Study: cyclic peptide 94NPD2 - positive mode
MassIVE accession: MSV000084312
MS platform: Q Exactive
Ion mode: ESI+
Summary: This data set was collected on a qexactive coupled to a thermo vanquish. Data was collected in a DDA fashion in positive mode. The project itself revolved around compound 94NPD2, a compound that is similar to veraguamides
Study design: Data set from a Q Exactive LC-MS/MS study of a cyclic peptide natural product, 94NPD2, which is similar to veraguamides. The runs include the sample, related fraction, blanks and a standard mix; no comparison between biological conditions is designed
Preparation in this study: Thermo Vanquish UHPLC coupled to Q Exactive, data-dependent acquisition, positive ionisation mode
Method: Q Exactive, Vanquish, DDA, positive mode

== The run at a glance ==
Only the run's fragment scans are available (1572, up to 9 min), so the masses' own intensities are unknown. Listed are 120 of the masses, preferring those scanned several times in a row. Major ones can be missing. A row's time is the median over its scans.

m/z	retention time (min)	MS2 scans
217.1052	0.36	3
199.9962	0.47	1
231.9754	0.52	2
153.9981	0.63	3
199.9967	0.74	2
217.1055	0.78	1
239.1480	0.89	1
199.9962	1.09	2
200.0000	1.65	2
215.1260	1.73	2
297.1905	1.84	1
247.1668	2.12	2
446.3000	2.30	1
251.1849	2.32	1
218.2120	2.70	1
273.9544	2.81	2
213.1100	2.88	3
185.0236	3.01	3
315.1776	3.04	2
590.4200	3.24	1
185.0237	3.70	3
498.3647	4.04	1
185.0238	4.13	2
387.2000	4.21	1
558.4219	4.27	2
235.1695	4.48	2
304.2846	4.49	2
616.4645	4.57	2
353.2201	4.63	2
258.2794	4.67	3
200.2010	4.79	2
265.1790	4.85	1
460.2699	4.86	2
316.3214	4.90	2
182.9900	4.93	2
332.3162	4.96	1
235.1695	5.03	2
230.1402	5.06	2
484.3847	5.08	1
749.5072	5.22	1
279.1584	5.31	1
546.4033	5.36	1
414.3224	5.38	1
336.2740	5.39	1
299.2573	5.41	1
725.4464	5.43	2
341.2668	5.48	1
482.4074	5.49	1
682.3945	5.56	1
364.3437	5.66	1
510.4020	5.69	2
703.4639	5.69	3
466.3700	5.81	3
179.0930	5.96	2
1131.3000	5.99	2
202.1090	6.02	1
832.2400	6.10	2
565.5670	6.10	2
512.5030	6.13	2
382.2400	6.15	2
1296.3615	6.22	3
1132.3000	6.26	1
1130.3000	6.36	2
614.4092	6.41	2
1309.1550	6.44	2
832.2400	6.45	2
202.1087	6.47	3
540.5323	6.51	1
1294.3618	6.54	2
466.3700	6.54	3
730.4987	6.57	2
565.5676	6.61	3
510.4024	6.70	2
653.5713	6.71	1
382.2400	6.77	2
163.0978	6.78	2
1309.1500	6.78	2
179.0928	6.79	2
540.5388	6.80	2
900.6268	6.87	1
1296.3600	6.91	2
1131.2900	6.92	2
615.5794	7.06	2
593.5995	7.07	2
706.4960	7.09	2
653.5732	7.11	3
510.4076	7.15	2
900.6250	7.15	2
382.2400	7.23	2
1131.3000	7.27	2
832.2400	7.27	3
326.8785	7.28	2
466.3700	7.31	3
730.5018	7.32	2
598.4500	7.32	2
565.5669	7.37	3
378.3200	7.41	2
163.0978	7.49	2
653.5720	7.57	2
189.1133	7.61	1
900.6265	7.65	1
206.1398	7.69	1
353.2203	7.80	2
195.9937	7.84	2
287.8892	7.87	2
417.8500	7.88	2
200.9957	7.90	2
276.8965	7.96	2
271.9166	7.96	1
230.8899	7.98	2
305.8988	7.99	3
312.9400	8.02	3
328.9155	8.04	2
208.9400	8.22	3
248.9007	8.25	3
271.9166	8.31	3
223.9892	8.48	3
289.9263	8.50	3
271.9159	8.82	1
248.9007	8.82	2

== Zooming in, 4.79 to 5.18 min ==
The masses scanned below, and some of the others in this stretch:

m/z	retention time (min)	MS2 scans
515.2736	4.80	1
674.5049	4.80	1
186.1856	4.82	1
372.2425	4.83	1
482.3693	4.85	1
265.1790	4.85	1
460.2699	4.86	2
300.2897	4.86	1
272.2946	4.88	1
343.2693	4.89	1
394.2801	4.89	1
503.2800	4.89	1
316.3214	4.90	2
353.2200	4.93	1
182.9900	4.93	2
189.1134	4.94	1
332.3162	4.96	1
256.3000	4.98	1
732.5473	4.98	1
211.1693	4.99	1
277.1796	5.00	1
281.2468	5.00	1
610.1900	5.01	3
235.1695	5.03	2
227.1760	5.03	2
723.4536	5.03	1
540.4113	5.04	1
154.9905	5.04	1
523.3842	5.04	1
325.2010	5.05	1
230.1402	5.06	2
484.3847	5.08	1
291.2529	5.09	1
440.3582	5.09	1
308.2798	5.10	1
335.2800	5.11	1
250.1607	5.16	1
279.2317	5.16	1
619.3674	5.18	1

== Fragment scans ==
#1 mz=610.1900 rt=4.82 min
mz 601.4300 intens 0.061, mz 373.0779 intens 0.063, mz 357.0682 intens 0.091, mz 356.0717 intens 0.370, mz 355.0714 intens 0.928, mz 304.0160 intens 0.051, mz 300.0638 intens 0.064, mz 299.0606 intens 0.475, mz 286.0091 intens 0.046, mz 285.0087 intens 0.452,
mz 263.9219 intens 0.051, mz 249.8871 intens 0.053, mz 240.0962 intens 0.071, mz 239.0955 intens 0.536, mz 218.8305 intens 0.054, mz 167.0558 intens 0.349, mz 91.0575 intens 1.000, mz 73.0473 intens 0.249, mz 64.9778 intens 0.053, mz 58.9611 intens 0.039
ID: Likely siloxane background ion.

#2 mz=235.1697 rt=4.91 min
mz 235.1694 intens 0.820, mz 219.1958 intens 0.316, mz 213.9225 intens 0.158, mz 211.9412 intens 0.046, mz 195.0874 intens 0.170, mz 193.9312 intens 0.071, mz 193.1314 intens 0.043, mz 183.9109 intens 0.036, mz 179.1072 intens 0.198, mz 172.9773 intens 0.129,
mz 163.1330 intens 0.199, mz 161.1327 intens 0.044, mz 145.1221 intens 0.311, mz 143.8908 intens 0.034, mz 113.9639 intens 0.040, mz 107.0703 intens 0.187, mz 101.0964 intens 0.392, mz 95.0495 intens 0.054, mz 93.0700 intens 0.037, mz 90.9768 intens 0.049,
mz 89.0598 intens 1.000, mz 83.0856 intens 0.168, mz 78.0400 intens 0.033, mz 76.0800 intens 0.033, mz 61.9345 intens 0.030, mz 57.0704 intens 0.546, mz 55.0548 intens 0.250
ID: Likely formula C15H22O2 ([M+H]+, ion C15H23O2+).
Assigned peaks:
m/z 55.0548 C4H7+
m/z 57.0704 C4H9+
m/z 83.0856 C6H11+
m/z 95.0495 C6H7O+
m/z 101.0964 C6H13O+
m/z 145.1221 C8H17O2+ (loss of C7H6)
m/z 161.1327 C12H17+ (loss of C3H6O2)
m/z 179.1072 C11H15O2+ (loss of C4H8)
m/z 235.1694 C15H23O2+ (precursor)

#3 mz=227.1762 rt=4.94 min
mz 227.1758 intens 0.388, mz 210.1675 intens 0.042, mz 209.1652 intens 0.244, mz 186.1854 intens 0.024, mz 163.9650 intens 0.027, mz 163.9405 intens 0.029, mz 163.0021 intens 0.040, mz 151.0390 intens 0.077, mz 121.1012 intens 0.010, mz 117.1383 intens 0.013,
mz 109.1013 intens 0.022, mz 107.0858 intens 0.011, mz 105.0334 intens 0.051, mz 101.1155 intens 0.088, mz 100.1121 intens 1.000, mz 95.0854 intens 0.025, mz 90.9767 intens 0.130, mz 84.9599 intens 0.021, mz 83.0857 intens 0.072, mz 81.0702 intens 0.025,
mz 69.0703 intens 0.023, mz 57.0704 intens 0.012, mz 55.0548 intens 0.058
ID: Likely formula C12H22N2O2 ([M+H]+, ion C12H23N2O2+).
Assigned peaks:
m/z 55.0548 C4H7+
m/z 83.0857 C6H11+
m/z 100.1121 C6H14N+
m/z 105.0334 C7H5O+
m/z 209.1652 C12H21N2O+ (loss of H2O)
m/z 227.1758 C12H23N2O2+ (precursor)
Ranked candidates for C12H22N2O2 [M+H]+:
1,8-diazacyclotetradecane-2,7-dione, O=C1CCCCC(=O)NCCCCCCN1 0.55
none of these 0.45

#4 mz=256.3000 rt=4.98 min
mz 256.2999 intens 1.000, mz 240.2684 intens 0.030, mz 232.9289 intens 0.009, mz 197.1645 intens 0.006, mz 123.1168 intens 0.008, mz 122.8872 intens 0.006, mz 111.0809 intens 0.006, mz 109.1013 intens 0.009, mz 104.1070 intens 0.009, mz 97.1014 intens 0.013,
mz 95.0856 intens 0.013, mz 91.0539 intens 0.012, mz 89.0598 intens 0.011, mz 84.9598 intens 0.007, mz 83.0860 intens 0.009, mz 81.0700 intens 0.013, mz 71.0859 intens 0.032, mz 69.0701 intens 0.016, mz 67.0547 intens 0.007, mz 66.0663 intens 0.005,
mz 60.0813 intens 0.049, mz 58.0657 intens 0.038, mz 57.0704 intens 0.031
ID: Composition C17H38N+; not identified further.
Assigned peaks:
m/z 57.0704 C4H9+
m/z 69.0701 C5H9+
m/z 71.0859 C5H11+
m/z 83.0860 C6H11+
m/z 97.1014 C7H13+
m/z 240.2684 C16H34N+ (loss of CH4)
m/z 256.2999 C17H38N+ (precursor)

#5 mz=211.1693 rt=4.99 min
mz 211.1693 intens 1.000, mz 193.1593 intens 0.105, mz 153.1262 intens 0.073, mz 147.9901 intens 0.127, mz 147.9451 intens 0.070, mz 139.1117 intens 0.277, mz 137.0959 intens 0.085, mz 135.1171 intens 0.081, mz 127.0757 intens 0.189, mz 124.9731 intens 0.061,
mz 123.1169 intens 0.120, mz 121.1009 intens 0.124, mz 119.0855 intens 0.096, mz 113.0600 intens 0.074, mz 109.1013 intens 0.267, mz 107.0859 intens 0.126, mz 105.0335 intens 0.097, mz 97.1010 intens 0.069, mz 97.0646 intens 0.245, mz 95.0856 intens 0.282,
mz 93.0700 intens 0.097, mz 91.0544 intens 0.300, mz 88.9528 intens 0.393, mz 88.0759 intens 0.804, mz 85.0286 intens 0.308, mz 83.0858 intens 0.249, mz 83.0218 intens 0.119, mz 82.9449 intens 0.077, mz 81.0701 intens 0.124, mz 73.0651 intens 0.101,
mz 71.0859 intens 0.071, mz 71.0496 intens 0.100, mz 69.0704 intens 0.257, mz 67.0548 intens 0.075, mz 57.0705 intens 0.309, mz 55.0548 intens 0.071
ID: Composition C13H23O2+; not identified further.
Assigned peaks:
m/z 55.0548 C4H7+
m/z 57.0705 C4H9+
m/z 67.0548 C5H7+
m/z 69.0704 C5H9+
m/z 71.0496 C4H7O+
m/z 71.0859 C5H11+
m/z 73.0651 C4H9O+
m/z 81.0701 C6H9+
m/z 83.0858 C6H11+
m/z 85.0286 C4H5O2+
m/z 91.0544 C7H7+
m/z 93.0700 C7H9+
m/z 95.0856 C7H11+
m/z 97.0646 C6H9O+
m/z 97.1010 C7H13+
m/z 107.0859 C8H11+
m/z 109.1013 C8H13+
m/z 113.0600 C6H9O2+ (loss of C7H14)
m/z 121.1009 C9H13+ (loss of C4H10O2)
m/z 123.1169 C9H15+ (loss of C4H8O2)
m/z 127.0757 C7H11O2+ (loss of C6H12)
m/z 135.1171 C10H15+ (loss of C3H8O2)
m/z 137.0959 C9H13O+ (loss of C4H10O)
m/z 139.1117 C9H15O+ (loss of C4H8O)
m/z 153.1262 C10H17O+ (loss of C3H6O)
m/z 193.1593 C13H21O+ (loss of H2O)
m/z 211.1693 C13H23O2+ (precursor)

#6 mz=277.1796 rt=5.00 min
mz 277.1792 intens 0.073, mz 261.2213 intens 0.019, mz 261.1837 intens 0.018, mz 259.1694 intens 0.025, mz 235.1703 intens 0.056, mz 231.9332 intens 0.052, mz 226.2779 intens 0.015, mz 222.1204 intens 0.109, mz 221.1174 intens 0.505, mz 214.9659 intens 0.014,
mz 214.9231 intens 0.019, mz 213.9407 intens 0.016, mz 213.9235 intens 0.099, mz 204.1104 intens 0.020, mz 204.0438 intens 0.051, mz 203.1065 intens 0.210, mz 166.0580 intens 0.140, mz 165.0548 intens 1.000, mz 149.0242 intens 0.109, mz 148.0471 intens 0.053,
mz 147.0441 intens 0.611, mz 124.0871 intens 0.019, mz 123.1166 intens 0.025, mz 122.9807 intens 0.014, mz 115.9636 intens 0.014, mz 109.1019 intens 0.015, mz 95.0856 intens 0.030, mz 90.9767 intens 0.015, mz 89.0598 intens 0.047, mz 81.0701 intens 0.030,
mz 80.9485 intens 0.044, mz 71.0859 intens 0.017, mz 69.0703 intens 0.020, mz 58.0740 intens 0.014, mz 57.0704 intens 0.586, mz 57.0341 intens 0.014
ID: Tentatively 3,5-Di-tert-butyl-4-hydroxycinnamic acid, (E)-, CC(C)(C)c1cc(C=CC(=O)O)cc(C(C)(C)C)c1O (C17H24O3, [M+H]+). Class: Cinnamic acids and derivatives.
Assigned peaks:
m/z 57.0704 C4H9+
m/z 147.0441 C9H7O2+
m/z 149.0242 C8H5O3+
m/z 165.0548 C9H9O3+
m/z 203.1065 C13H15O2+ (loss of C4H10O)
m/z 221.1174 C13H17O3+ (loss of C4H8)
m/z 235.1703 C15H23O2+ (loss of C2H2O)
m/z 277.1792 C17H25O3+ (precursor)
Ranked candidates for C17H24O3 [M+H]+:
3,5-Di-tert-butyl-4-hydroxycinnamic acid, (E)-, CC(C)(C)c1cc(C=CC(=O)O)cc(C(C)(C)C)c1O 0.70
6,8-ditert-butyl-2-hydroxy-2,3-dihydrochromen-4-one, CC(C)(C)c1cc2c(c(C(C)(C)C)c1)OC(O)CC2=O 0.04
none of these 0.26

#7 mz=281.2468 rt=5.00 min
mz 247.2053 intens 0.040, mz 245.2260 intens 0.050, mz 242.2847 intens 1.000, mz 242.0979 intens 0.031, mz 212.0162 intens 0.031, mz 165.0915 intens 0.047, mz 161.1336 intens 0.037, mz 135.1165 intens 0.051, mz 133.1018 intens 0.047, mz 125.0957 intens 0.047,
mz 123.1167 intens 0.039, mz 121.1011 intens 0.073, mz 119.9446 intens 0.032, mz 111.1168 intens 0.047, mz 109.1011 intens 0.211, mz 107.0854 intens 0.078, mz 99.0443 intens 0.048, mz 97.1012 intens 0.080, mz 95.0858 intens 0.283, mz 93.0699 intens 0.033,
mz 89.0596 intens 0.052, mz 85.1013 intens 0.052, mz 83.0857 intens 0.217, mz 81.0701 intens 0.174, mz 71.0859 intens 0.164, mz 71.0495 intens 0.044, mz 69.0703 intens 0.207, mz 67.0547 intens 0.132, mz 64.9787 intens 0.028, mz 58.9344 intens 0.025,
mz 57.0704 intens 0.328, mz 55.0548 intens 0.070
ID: Composition C18H33O2+; not identified further.
Assigned peaks:
m/z 55.0548 C4H7+
m/z 57.0704 C4H9+
m/z 67.0547 C5H7+
m/z 69.0703 C5H9+
m/z 71.0495 C4H7O+
m/z 71.0859 C5H11+
m/z 81.0701 C6H9+
m/z 83.0857 C6H11+
m/z 85.1013 C6H13+
m/z 95.0858 C7H11+
m/z 97.1012 C7H13+
m/z 99.0443 C5H7O2+
m/z 107.0854 C8H11+
m/z 109.1011 C8H13+
m/z 111.1168 C8H15+
m/z 121.1011 C9H13+
m/z 125.0957 C8H13O+
m/z 133.1018 C10H13+
m/z 135.1165 C10H15+
m/z 245.2260 C18H29+ (loss of 2 H2O)
m/z 247.2053 C17H27O+

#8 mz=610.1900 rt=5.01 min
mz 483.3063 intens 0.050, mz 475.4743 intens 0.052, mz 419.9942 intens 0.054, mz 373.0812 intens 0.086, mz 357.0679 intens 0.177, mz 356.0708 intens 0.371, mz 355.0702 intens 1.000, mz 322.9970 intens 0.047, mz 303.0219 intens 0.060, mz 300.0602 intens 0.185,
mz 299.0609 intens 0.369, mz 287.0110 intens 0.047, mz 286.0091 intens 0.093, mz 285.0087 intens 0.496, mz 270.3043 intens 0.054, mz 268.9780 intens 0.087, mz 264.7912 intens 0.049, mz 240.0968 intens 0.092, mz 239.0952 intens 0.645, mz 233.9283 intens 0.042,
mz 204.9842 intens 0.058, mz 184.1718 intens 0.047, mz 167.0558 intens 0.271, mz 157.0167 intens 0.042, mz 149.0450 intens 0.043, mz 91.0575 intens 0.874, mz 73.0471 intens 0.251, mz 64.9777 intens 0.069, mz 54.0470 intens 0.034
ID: Likely siloxane background ion.

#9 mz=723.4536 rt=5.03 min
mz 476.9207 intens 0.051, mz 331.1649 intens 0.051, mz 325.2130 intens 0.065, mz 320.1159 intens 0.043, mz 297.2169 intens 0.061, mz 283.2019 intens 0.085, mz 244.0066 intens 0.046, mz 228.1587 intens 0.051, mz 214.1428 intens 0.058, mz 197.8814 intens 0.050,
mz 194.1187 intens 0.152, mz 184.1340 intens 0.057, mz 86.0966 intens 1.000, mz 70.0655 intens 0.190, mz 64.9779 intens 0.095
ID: Low-mass fragments fit 86.0966 C5H12N+, 70.0655 C4H8N+. Possible markers: 86.0966 (leucine or isoleucine immonium), 70.0655 (proline immonium).

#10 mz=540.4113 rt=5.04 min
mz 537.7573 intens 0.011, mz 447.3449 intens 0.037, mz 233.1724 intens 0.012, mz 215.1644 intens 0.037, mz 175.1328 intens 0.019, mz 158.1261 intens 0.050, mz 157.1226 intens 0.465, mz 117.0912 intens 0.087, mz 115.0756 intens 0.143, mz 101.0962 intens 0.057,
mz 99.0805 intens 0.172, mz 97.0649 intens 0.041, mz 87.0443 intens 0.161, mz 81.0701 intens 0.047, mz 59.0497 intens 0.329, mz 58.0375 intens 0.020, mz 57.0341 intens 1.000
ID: Likely formula C27H54O9 ([M+NH4]+, ion C27H58NO9+). Class: Organooxygen compounds.
Assigned peaks:
m/z 57.0341 C3H5O+
m/z 59.0497 C3H7O+
m/z 81.0701 C6H9+
m/z 87.0443 C4H7O2+
m/z 97.0649 C6H9O+
m/z 99.0805 C6H11O+
m/z 101.0962 C6H13O+
m/z 115.0756 C6H11O2+
m/z 117.0912 C6H13O2+
m/z 157.1226 C9H17O2+
Ranked candidates for C27H54O9 [M+NH4]+:
C=CCOCC(C)OCC(C)OCC(C)OCC(C)OCC(C)OCC(C)OCC(C)OCC(C)O (in silico) 0.19
C=CCOC(C)COC(C)COC(C)COC(C)COC(C)COC(C)COC(C)COC(C)CO (in silico) 0.03
none of these 0.78

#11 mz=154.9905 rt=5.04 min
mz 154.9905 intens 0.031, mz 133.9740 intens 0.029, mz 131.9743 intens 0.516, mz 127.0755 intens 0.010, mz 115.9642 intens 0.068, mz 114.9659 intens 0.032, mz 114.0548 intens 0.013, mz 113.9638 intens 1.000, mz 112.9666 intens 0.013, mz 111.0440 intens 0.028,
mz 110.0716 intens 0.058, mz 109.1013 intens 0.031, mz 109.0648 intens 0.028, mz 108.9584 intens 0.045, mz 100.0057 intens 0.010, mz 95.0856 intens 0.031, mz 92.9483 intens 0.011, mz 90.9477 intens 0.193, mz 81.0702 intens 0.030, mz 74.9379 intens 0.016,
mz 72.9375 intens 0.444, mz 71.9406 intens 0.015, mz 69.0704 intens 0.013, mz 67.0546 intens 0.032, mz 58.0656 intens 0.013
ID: Likely inorganic or metal-containing ion.

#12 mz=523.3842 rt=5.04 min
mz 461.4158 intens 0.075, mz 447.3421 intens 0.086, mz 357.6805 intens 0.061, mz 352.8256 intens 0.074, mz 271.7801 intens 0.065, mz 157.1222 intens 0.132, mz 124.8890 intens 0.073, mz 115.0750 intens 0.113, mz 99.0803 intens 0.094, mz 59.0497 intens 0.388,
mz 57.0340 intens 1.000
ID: Comes out with scan 10, and the two masses fit one molecule, C27H54O9, as [M+NH4]+ there and [M+H]+ here. So this ion is probably C27H55O9+.
Assigned peaks:
m/z 57.0340 C3H5O+
m/z 59.0497 C3H7O+
m/z 99.0803 C6H11O+
m/z 115.0750 C6H11O2+
m/z 157.1222 C9H17O2+
Ranked candidates:
PPG (9), CC(O)COC(C)COC(C)COC(C)COC(C)COC(C)COC(C)COC(C)COC(C)CO as [M+H-H2O]+ 0.16
C=CCOCC(C)OCC(C)OCC(C)OCC(C)OCC(C)OCC(C)OCC(C)OCC(C)O as [M+H]+ (in silico) 0.14
C=CCOC(C)COC(C)COC(C)COC(C)COC(C)COC(C)COC(C)COC(C)CO as [M+H]+ (in silico) 0.03
none of these 0.67

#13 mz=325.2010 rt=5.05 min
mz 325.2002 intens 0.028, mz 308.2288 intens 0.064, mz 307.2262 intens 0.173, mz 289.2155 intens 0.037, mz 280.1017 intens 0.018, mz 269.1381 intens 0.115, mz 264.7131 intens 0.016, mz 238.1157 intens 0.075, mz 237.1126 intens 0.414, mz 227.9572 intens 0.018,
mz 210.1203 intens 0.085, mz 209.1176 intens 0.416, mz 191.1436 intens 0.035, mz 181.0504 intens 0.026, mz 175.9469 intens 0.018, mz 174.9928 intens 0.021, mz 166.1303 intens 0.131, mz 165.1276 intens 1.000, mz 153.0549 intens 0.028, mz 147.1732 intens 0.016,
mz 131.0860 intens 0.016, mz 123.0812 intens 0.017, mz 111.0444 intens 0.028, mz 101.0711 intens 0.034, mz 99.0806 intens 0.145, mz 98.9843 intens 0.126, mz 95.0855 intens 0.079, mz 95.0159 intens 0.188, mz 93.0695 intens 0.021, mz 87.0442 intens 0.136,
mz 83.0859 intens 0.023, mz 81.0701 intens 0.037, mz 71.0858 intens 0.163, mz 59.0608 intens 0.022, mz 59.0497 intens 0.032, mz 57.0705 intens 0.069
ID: Likely formula C18H28O5 ([M+H]+, ion C18H29O5+). A better scan would help confirm this.
Assigned peaks:
m/z 57.0705 C4H9+
m/z 71.0858 C5H11+
m/z 87.0442 C4H7O2+
m/z 95.0855 C7H11+
m/z 99.0806 C6H11O+
m/z 165.1276 C11H17O+
m/z 209.1176 C12H17O3+
m/z 237.1126 C13H17O4+ (loss of C5H12O)
m/z 269.1381 C14H21O5+ (loss of C4H8)
m/z 325.2002 C18H29O5+ (precursor)

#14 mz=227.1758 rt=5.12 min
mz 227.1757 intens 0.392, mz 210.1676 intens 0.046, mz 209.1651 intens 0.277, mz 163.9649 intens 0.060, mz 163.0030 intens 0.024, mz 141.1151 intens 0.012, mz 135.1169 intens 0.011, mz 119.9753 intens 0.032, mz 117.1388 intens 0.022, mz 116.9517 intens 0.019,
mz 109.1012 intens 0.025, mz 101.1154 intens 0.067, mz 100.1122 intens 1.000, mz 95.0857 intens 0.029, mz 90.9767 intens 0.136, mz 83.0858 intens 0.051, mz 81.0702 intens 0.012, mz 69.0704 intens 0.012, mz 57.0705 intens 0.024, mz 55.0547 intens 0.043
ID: Likely formula C12H22N2O2 ([M+H]+, ion C12H23N2O2+).
Assigned peaks:
m/z 55.0547 C4H7+
m/z 83.0858 C6H11+
m/z 100.1122 C6H14N+
m/z 209.1651 C12H21N2O+ (loss of H2O)
m/z 227.1757 C12H23N2O2+ (precursor)
Ranked candidates for C12H22N2O2 [M+H]+:
1,8-diazacyclotetradecane-2,7-dione, O=C1CCCCC(=O)NCCCCCCN1 0.56
none of these 0.44

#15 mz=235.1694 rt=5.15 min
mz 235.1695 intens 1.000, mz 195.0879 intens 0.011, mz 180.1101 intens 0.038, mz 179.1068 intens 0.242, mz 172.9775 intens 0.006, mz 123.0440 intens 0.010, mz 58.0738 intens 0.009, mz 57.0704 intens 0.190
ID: Likely 3,5-Ditert-butyl-4-hydroxybenzaldehyde, CC(C)(C)c1cc(C=O)cc(C(C)(C)C)c1O (C15H22O2, [M+H]+).
Assigned peaks:
m/z 57.0704 C4H9+
m/z 123.0440 C7H7O2+
m/z 179.1068 C11H15O2+ (loss of C4H8)
m/z 235.1695 C15H23O2+ (precursor)
Ranked candidates for C15H22O2 [M+H]+:
3,5-Ditert-butyl-4-hydroxybenzaldehyde, CC(C)(C)c1cc(C=O)cc(C(C)(C)C)c1O 0.70
3,5-Di-tert-butylsalicylaldehyde, CC(C)(C)c1cc(C=O)c(O)c(C(C)(C)C)c1 0.06
none of these 0.24

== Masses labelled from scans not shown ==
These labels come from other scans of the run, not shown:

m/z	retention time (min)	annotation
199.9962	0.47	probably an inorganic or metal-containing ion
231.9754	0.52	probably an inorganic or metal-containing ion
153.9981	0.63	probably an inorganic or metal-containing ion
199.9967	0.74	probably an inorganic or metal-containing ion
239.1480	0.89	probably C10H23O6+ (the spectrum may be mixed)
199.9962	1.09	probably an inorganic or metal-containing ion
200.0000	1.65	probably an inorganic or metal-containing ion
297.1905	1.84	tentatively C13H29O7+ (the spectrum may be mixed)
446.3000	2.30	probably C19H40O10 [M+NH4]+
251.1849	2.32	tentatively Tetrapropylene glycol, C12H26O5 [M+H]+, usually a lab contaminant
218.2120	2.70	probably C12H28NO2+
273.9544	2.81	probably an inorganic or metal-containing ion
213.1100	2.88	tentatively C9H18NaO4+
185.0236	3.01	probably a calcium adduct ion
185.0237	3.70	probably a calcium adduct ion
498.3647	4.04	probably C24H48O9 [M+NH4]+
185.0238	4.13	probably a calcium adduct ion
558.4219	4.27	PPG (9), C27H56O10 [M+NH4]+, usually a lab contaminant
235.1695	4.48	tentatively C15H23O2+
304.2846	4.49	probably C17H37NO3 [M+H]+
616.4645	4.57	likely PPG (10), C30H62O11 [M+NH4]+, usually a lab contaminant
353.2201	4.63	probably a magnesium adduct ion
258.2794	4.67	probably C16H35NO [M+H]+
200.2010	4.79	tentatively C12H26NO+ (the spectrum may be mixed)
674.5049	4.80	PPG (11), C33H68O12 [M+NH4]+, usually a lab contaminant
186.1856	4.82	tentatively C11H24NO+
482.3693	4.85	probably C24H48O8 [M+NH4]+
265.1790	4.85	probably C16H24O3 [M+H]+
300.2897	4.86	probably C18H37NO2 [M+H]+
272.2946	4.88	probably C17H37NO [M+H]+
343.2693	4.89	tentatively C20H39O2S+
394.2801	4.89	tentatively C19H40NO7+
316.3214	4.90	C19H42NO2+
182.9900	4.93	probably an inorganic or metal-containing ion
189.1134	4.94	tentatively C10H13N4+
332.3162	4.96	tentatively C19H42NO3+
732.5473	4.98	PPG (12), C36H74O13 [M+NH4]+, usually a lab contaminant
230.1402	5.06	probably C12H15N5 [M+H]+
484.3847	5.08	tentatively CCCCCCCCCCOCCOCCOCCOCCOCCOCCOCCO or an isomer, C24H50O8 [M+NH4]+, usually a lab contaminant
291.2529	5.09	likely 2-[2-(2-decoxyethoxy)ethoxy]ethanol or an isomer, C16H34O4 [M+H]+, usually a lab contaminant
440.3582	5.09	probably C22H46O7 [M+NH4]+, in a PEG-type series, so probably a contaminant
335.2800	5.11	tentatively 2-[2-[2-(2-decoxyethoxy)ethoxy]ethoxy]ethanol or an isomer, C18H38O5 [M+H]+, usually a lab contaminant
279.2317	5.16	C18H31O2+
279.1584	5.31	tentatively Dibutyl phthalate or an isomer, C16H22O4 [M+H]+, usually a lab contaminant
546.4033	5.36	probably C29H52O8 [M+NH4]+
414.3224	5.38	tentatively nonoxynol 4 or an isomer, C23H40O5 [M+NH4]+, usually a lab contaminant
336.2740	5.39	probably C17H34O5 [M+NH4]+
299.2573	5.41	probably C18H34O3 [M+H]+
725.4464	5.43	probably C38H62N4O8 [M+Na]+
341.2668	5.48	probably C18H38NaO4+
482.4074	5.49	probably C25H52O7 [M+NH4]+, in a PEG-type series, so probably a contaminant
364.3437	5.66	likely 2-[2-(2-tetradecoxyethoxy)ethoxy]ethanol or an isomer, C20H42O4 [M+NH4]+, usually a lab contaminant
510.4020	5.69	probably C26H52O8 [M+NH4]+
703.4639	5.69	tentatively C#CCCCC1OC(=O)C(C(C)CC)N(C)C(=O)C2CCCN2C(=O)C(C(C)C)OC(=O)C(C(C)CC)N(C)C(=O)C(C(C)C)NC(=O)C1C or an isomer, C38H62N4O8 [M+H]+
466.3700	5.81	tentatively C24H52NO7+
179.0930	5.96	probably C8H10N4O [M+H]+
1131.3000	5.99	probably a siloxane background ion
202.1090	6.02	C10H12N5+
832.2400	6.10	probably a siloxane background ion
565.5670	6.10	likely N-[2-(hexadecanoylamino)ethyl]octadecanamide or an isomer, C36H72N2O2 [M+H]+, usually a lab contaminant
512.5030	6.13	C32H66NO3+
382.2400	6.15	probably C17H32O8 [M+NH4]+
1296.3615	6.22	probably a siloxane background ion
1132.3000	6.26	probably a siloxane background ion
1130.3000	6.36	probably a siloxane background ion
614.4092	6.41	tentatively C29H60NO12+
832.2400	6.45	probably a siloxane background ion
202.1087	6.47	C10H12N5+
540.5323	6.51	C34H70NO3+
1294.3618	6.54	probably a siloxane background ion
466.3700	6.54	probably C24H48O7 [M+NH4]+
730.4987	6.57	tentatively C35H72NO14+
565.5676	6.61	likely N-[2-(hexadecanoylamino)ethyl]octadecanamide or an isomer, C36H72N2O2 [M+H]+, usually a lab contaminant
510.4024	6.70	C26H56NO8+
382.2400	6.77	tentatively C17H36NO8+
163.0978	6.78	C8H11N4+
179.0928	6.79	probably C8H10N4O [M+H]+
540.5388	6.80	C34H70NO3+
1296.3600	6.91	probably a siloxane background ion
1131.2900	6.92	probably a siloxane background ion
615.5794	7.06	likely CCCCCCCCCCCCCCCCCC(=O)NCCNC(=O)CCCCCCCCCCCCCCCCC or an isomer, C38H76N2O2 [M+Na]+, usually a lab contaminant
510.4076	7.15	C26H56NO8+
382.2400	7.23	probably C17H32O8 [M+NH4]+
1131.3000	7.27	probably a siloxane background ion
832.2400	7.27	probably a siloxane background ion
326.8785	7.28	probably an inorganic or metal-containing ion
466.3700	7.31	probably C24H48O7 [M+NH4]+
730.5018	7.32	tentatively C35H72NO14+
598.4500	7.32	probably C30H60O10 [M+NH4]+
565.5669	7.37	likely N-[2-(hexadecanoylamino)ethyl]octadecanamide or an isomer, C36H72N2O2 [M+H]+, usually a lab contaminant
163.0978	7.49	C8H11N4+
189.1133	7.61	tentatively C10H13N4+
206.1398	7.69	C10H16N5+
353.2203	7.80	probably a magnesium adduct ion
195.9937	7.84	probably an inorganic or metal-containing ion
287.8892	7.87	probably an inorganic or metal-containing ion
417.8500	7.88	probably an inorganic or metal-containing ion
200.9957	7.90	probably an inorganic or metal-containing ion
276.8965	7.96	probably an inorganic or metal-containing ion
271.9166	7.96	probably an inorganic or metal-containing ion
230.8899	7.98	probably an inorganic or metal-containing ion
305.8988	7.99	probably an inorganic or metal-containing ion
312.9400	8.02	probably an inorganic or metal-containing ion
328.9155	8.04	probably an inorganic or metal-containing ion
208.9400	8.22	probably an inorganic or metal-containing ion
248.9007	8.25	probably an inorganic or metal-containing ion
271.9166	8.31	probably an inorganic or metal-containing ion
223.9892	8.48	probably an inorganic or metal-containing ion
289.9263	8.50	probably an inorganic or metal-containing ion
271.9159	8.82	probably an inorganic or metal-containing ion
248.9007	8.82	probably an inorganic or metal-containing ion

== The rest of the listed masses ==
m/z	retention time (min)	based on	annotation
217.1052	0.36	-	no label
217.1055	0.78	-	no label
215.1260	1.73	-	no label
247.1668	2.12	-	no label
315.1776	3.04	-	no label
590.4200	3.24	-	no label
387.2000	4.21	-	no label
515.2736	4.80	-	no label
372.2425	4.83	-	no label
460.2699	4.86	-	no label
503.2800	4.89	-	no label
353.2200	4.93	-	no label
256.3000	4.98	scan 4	C17H38N+
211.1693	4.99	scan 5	C13H23O2+
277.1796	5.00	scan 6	tentatively 3,5-Di-tert-butyl-4-hydroxycinnamic acid, (E)-, C17H24O3 [M+H]+, usually a lab contaminant
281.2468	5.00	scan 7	C18H33O2+
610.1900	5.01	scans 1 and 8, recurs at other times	probably a siloxane background ion (perhaps background, or a peak's tail)
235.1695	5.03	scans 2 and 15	likely 3,5-Ditert-butyl-4-hydroxybenzaldehyde, C15H22O2 [M+H]+, usually a lab contaminant
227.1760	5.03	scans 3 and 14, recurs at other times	probably C12H22N2O2 [M+H]+ (perhaps background, or a peak's tail)
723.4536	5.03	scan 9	no label
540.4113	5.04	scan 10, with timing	probably [M+NH4]+ of the molecule that gives 523.3842 (C27H54O9)
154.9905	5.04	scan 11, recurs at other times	probably an inorganic or metal-containing ion (perhaps background, or a peak's tail)
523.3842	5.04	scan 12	probably C27H54O9 [M+H]+
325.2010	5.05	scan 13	probably C18H28O5 [M+H]+
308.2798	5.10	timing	probably [M+NH4]+ of the molecule that gives 291.2529 (likely 2-[2-(2-decoxyethoxy)ethoxy]ethanol or an isomer), usually a lab contaminant
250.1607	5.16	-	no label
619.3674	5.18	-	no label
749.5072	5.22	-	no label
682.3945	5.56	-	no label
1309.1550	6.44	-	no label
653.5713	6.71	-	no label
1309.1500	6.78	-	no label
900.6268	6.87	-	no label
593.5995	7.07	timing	probably [M+H]+ of the molecule that gives 615.5794 (C38H76N2O2), usually a lab contaminant
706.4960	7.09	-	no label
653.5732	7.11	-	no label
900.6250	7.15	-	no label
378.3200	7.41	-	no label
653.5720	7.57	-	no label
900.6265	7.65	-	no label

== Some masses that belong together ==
- At 5.04 min, 2 masses probably come from one molecule, C27H54O9: 523.3842 [M+H]+ and 540.4113 [M+NH4]+.
- At 5.09 min, 2 masses probably come from one molecule, likely 2-[2-(2-decoxyethoxy)ethoxy]ethanol or an isomer (C16H34O4), usually a lab contaminant: 291.2529 [M+H]+ and 308.2798 [M+NH4]+.
- At 7.06 min, 2 masses probably come from one molecule, likely CCCCCCCCCCCCCCCCCC(=O)NCCNC(=O)CCCCCCCCCCCCCCCCC or an isomer (C38H76N2O2), usually a lab contaminant: 615.5794 [M+Na]+ and 593.5995 [M+H]+.